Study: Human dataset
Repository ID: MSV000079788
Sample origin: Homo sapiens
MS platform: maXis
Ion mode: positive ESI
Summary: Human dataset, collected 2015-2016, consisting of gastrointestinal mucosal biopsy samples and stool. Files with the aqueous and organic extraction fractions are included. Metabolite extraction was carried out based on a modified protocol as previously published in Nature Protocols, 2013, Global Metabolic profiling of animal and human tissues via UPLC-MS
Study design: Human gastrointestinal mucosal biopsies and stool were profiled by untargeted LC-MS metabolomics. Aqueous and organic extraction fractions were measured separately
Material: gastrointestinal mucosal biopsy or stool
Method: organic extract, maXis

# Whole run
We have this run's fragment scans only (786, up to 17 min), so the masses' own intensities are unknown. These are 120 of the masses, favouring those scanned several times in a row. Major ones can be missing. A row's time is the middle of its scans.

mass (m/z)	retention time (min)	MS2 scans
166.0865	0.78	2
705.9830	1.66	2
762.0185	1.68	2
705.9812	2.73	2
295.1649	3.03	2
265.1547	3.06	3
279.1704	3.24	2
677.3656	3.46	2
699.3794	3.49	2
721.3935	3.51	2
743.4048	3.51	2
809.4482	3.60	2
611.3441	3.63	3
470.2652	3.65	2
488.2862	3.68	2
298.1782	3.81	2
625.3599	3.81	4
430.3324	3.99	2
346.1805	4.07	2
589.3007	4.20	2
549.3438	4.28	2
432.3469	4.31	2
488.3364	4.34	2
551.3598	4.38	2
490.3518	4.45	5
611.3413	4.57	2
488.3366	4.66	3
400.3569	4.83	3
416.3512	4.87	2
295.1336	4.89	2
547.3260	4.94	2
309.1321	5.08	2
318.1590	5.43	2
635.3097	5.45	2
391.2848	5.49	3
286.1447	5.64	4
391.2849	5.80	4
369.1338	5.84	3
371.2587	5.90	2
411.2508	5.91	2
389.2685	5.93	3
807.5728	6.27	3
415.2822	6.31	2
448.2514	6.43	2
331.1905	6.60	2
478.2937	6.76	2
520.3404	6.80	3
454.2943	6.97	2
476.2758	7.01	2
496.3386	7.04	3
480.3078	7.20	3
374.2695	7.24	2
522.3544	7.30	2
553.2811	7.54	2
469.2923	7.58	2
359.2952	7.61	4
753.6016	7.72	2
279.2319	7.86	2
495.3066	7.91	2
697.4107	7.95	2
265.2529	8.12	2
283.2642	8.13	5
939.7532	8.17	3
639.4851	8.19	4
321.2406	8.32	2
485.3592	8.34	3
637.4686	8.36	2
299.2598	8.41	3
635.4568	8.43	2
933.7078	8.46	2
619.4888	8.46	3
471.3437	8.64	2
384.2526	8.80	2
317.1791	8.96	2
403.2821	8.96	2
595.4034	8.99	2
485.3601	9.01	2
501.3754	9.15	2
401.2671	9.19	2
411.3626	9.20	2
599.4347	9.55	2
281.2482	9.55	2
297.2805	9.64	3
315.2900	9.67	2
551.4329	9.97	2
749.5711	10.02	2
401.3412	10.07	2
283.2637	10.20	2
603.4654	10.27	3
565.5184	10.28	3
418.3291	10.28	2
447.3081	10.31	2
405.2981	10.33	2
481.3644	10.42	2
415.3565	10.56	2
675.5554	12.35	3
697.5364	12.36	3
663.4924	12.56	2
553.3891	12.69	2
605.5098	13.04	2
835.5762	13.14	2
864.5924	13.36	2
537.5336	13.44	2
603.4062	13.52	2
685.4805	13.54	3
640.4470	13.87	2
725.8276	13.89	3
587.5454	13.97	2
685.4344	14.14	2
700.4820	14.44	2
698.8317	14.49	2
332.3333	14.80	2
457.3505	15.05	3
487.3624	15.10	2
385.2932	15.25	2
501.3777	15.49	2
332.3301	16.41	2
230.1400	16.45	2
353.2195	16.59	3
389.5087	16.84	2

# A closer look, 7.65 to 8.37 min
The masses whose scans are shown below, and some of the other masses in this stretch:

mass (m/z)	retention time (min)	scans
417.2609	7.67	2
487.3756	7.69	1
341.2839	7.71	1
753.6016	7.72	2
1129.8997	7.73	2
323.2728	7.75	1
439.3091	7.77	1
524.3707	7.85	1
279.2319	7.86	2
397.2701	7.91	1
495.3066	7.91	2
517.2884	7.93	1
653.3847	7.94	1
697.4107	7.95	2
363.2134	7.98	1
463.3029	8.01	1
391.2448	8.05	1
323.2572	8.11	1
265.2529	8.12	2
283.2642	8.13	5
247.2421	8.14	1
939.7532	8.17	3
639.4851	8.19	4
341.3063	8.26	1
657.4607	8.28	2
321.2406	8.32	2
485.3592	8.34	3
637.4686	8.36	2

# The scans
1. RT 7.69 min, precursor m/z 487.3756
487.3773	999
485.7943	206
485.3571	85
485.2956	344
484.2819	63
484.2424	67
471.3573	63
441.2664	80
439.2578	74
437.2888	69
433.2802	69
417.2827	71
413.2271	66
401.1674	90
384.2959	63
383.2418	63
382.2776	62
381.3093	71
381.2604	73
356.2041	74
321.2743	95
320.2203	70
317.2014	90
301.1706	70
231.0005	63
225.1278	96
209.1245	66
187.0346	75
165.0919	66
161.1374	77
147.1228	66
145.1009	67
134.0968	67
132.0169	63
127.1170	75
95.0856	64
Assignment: Fragments with one fitting formula: 147.1228 C5H15N4O+, 145.1009 C11H13+, 134.0968 C9H12N+, 95.0856 C7H11+. No formula scored well. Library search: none.

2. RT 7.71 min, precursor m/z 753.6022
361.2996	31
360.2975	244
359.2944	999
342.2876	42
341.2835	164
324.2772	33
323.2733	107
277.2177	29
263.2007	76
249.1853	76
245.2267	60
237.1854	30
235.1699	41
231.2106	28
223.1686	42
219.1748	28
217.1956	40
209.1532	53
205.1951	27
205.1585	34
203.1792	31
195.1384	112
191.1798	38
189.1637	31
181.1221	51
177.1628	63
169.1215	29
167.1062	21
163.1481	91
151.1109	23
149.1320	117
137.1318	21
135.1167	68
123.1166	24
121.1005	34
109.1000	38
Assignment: Ion formula C48H81O6+; adduct and structure open. Likely class: Steroids and steroid derivatives.
Annotated peaks:
- 135.1167 C10H15+
- 149.1320 C11H17+
- 163.1481 C12H19+
- 177.1628 C13H21+
- 181.1221 C11H17O2+
- 195.1384 C12H19O2+
- 209.1532 C13H21O2+
- 217.1956 C16H25+
- 223.1686 C14H23O2+
- 235.1699 C15H23O2+
- 245.2267 C18H29+
- 249.1853 C16H25O2+
- 263.2007 C17H27O2+
- 323.2733 C24H35+
- 341.2835 C24H37O+
- 359.2944 C24H39O2+

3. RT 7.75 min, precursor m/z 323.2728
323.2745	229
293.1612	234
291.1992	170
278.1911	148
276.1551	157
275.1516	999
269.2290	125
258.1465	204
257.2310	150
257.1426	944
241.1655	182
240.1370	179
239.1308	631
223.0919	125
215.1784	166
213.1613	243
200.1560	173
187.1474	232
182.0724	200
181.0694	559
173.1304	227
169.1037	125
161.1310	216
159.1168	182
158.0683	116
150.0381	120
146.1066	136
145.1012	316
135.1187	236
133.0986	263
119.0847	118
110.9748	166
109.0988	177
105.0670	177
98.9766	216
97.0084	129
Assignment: Ion formula C24H35+; adduct and structure open. Another ion of the same compound would help confirm this. Much of the strong signal is not assigned to this ion.

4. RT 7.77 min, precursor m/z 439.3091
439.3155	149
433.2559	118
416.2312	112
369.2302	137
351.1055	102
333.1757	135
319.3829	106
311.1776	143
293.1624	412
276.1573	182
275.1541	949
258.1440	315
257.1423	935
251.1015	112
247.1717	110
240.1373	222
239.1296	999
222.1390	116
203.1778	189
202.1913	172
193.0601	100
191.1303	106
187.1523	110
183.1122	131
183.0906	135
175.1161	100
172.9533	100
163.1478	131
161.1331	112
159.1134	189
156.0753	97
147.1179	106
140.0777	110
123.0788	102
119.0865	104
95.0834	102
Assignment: Fragments with one fitting formula: 163.1478 C12H19+, 161.1331 C12H17+. No formula scored well. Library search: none.

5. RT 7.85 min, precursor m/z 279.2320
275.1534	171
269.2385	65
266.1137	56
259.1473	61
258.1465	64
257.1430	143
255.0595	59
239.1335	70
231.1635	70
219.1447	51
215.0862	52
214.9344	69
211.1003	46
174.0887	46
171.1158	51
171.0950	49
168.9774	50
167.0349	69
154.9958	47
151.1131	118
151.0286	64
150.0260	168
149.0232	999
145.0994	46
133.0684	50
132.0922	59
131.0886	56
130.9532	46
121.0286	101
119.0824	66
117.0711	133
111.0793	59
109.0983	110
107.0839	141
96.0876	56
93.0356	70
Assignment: Tentative composition C18H31O2+. May be an in-source fragment. Much of the strong signal is not assigned to this ion.

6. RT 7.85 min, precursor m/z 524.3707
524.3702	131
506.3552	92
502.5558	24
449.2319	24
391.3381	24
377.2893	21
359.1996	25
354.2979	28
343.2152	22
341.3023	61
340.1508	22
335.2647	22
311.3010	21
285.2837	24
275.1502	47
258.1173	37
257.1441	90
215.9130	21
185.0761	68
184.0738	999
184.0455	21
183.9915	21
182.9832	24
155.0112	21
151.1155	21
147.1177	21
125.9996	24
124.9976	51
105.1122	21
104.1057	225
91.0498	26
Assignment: LPC 18:0, C26H54NO7P, [M+H]+; lysophosphatidylcholine by its class-specific fragments.
Annotated peaks:
- 104.1057 C5H14NO+
- 341.3023 C21H41O3+
- 506.3552 C26H53NO6P+ (loss of H2O)
- 524.3702 C26H55NO7P+ (precursor)

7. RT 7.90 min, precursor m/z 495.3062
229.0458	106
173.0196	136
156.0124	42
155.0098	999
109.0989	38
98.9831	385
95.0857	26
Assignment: Ion C24H48O8P+, likely [M+H]+ of C24H47O8P; structure open.
Annotated peaks:
- 98.9831 H4O4P+
- 155.0098 C3H8O5P+
- 173.0196 C3H10O6P+
- 229.0458 C6H14O7P+

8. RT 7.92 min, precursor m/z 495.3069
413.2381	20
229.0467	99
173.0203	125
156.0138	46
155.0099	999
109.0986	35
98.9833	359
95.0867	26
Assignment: Ion C24H48O8P+, likely [M+H]+ of C24H47O8P; structure open. Likely class: Glycerophospholipids.
Annotated peaks:
- 98.9833 H4O4P+
- 155.0099 C3H8O5P+
- 173.0203 C3H10O6P+
- 229.0467 C6H14O7P+

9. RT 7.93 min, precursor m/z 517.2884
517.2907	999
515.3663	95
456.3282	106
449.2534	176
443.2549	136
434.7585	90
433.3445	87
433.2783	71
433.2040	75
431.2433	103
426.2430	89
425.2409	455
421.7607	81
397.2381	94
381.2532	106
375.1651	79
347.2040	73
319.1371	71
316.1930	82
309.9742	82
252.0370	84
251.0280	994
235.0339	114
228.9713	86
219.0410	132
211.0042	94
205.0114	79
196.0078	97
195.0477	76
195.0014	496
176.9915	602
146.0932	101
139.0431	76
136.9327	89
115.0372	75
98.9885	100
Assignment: Elutes with scan 7, and together they fit one molecule, C24H47O8P, as [M+H]+ there and [M+Na]+ here. A weak lead: LPG O-18:2, C24H47O8P, [M+Na]+. This scan alone may not settle the call.
Annotated peaks:
- 176.9915 C3H7NaO5P+
- 195.0014 C3H9NaO6P+
- 251.0280 C6H13NaO7P+
- 517.2907 C24H47NaO8P+ (precursor)

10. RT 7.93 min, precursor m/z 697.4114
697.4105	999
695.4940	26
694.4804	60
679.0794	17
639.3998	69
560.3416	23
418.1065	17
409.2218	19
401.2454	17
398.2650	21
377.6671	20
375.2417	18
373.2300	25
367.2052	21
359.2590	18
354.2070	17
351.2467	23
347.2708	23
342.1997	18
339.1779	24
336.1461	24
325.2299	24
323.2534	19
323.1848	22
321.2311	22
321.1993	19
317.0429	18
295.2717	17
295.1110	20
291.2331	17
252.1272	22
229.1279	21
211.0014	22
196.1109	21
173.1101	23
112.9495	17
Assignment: Tentative composition C35H63NaO10P+. Another ion of the same compound would help confirm this.
Annotated peaks:
- 291.2331 C19H31O2+
- 323.2534 C18H36NaO3+
- 359.2590 C23H35O3+
- 697.4105 C35H63NaO10P+ (precursor)

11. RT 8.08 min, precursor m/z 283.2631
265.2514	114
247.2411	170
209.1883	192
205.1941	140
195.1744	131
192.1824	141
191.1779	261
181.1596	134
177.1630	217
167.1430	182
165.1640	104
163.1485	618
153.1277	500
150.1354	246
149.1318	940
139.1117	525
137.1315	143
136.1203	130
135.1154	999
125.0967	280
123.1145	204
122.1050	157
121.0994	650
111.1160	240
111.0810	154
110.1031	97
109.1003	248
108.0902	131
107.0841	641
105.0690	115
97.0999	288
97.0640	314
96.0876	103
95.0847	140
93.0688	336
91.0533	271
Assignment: Ion formula C18H35O2+; adduct and structure open.
Annotated peaks:
- 91.0533 C7H7+
- 93.0688 C7H9+
- 95.0847 C7H11+
- 97.0640 C6H9O+
- 97.0999 C7H13+
- 105.0690 C8H9+
- 107.0841 C8H11+
- 109.1003 C8H13+
- 111.0810 C7H11O+
- 111.1160 C8H15+
- 121.0994 C9H13+
- 125.0967 C8H13O+
- 135.1154 C10H15+
- 137.1315 C10H17+
- 139.1117 C9H15O+
- 149.1318 C11H17+
- 153.1277 C10H17O+
- 165.1640 C12H21+
- 167.1430 C11H19O+
- 181.1596 C12H21O+
- 195.1744 C13H23O+ (loss of C5H12O)
- 205.1941 C15H25+
- 209.1883 C14H25O+ (loss of C4H10O)
- 247.2411 C18H31+ (loss of 2 H2O)
- 265.2514 C18H33O+ (loss of H2O)

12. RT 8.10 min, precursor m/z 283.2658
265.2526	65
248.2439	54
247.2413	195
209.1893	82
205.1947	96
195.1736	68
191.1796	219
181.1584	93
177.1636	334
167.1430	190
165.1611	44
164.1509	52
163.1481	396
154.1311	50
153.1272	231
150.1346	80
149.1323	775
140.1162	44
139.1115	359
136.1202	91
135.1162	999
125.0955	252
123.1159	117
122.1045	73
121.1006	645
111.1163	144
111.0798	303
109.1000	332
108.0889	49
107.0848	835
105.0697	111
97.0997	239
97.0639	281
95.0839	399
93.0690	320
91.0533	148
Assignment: Ion formula C18H35O2+; adduct and structure open. This scan alone may not settle the call.
Annotated peaks:
- 91.0533 C7H7+
- 93.0690 C7H9+
- 95.0839 C7H11+
- 97.0639 C6H9O+
- 97.0997 C7H13+
- 105.0697 C8H9+
- 107.0848 C8H11+
- 109.1000 C8H13+
- 111.0798 C7H11O+
- 111.1163 C8H15+
- 121.1006 C9H13+
- 123.1159 C9H15+
- 125.0955 C8H13O+
- 135.1162 C10H15+
- 139.1115 C9H15O+
- 149.1323 C11H17+
- 153.1272 C10H17O+
- 167.1430 C11H19O+
- 181.1584 C12H21O+
- 195.1736 C13H23O+ (loss of C5H12O)
- 205.1947 C15H25+
- 209.1893 C14H25O+ (loss of C4H10O)
- 247.2413 C18H31+ (loss of 2 H2O)
- 265.2526 C18H33O+ (loss of H2O)

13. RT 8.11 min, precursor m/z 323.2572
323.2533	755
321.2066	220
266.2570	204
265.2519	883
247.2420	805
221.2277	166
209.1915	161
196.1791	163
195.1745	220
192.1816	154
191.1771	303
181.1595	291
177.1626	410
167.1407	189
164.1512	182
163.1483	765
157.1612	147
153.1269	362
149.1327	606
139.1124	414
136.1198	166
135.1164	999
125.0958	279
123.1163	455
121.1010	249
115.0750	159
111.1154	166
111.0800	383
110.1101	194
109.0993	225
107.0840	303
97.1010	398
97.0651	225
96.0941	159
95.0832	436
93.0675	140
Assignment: Tentative composition C18H36NaO3+.
Annotated peaks:
- 97.0651 C6H9O+
- 97.1010 C7H13+
- 111.0800 C7H11O+
- 111.1154 C8H15+
- 115.0750 C6H11O2+
- 121.1010 C9H13+
- 123.1163 C9H15+
- 125.0958 C8H13O+
- 135.1164 C10H15+
- 139.1124 C9H15O+
- 149.1327 C11H17+
- 153.1269 C10H17O+
- 163.1483 C12H19+
- 167.1407 C9H20NaO+
- 181.1595 C12H21O+
- 195.1745 C13H23O+
- 209.1915 C14H25O+
- 221.2277 C16H29+
- 247.2420 C18H31+
- 323.2533 C18H36NaO3+ (precursor)
Candidates for C18H36O3 [M+Na]+, with the chance of each:
- 18-hydroxyoctadecanoic acid, O=C(O)CCCCCCCCCCCCCCCCCO (24%)
- 10(S)-Hydroxyoctadecanoic acid, CCCCCCCCC(O)CCCCCCCCC(=O)O (11%)
- 9-hydroxy-octadecanoate, CCCCCCCCCC(O)CCCCCCCC(=O)O (4%)
- 11-Hydroxystearic acid, CCCCCCCC(O)CCCCCCCCCC(=O)O (4%)
- none of these (57%)

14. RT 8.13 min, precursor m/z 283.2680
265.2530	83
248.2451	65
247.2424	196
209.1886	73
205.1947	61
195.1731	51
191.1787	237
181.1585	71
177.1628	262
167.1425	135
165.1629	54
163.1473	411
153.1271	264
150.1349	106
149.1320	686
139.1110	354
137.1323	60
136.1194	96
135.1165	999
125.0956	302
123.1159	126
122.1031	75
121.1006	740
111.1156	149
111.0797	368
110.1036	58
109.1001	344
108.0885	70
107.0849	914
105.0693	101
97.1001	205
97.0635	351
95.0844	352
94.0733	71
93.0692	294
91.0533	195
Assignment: No formula scored well. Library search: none.

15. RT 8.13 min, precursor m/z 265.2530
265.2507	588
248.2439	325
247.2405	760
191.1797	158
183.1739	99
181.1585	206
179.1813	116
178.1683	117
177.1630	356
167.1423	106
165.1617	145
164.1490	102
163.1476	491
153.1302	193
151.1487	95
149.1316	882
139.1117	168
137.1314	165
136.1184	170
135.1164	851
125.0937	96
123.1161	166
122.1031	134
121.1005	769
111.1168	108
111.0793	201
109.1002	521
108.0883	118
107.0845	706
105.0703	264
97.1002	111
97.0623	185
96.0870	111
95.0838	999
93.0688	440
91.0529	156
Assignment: Tentative composition C18H33O+.
Annotated peaks:
- 91.0529 C7H7+
- 93.0688 C7H9+
- 95.0838 C7H11+
- 97.1002 C7H13+
- 105.0703 C8H9+
- 107.0845 C8H11+
- 109.1002 C8H13+
- 111.0793 C7H11O+
- 111.1168 C8H15+
- 121.1005 C9H13+
- 123.1161 C9H15+
- 135.1164 C10H15+
- 137.1314 C10H17+
- 139.1117 C9H15O+
- 149.1316 C11H17+
- 151.1487 C11H19+
- 163.1476 C12H19+
- 167.1423 C11H19O+ (loss of C7H14)
- 177.1630 C13H21+ (loss of C5H12O)
- 181.1585 C12H21O+ (loss of C6H12)
- 183.1739 C12H23O+ (loss of C6H10)
- 191.1797 C14H23+ (loss of C4H10O)
- 247.2405 C18H31+ (loss of H2O)
- 265.2507 C18H33O+ (precursor)

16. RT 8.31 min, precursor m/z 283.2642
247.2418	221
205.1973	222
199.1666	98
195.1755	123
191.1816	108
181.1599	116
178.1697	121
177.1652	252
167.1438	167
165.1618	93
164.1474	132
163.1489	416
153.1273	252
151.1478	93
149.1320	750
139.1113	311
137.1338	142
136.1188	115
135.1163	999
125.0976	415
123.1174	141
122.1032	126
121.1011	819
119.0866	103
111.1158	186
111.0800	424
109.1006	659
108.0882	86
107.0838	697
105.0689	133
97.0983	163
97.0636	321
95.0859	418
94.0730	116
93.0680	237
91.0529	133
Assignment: Ion formula C18H35O2+; adduct and structure open. Another ion of the same compound would help confirm this.
Annotated peaks:
- 91.0529 C7H7+
- 95.0859 C7H11+
- 97.0636 C6H9O+
- 105.0689 C8H9+
- 107.0838 C8H11+
- 109.1006 C8H13+
- 111.0800 C7H11O+
- 111.1158 C8H15+
- 119.0866 C9H11+
- 121.1011 C9H13+
- 123.1174 C9H15+
- 135.1163 C10H15+
- 139.1113 C9H15O+
- 149.1320 C11H17+
- 151.1478 C11H19+
- 153.1273 C10H17O+
- 165.1618 C12H21+
- 167.1438 C11H19O+
- 181.1599 C12H21O+
- 195.1755 C13H23O+ (loss of C5H12O)
- 247.2418 C18H31+ (loss of 2 H2O)

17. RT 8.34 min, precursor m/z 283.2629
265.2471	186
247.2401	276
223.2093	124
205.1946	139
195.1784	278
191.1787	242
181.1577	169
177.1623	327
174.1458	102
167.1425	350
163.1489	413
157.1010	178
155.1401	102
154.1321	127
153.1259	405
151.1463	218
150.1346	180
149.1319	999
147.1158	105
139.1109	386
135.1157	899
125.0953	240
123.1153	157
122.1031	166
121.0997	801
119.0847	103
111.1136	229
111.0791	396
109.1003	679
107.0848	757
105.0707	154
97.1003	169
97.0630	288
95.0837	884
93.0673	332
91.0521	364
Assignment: Ion C18H35O2+, likely [M+H]+ of C18H34O2; structure open.
Annotated peaks:
- 97.1003 C7H13+
- 105.0707 C8H9+
- 107.0848 C8H11+
- 109.1003 C8H13+
- 111.0791 C7H11O+
- 119.0847 C9H11+
- 121.0997 C9H13+
- 123.1153 C9H15+
- 125.0953 C8H13O+
- 135.1157 C10H15+
- 139.1109 C9H15O+
- 147.1158 C11H15+
- 149.1319 C11H17+
- 151.1463 C11H19+
- 153.1259 C10H17O+
- 167.1425 C11H19O+
- 181.1577 C12H21O+
- 205.1946 C15H25+
- 247.2401 C18H31+ (loss of 2 H2O)

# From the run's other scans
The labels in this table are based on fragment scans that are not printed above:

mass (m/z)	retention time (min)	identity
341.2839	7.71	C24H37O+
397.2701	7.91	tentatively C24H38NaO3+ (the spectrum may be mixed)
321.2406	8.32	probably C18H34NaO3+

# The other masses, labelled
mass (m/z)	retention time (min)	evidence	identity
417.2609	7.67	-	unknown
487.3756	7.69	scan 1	unknown
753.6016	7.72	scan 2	C48H81O6+
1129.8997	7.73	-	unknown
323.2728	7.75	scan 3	probably C24H35+ (the spectrum may be mixed)
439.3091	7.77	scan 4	unknown
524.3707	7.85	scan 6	LPC 18:0, C26H54NO7P [M+H]+
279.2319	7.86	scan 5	tentatively C18H31O2+ (the spectrum may be mixed)
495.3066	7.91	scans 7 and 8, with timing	probably [M+H]+ of the molecule that gives 517.2884 (tentatively LPG O-18:2)
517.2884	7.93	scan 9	tentatively LPG O-18:2, C24H47O8P [M+Na]+
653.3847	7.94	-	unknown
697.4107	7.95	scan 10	tentatively C35H63NaO10P+
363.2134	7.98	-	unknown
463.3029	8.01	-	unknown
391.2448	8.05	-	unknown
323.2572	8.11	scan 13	tentatively C18H36NaO3+
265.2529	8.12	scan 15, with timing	probably [M+H-H2O]+ of the molecule that gives 283.2642 (C18H34O2)
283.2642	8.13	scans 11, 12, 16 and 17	probably C18H34O2 [M+H]+
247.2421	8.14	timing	probably [M+H-2H2O]+ of the molecule that gives 283.2642 (C18H34O2)
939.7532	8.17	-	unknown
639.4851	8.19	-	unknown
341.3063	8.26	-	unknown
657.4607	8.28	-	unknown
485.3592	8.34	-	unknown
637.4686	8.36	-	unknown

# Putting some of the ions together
- At 7.93 min, 2 masses probably come from one molecule, tentatively LPG O-18:2 (C24H47O8P): 517.2884 [M+Na]+ and 495.3066 [M+H]+.
- At 8.13 min, 3 masses probably come from one molecule, C18H34O2: 283.2642 [M+H]+, 265.2529 [M+H-H2O]+ and 247.2421 [M+H-2H2O]+.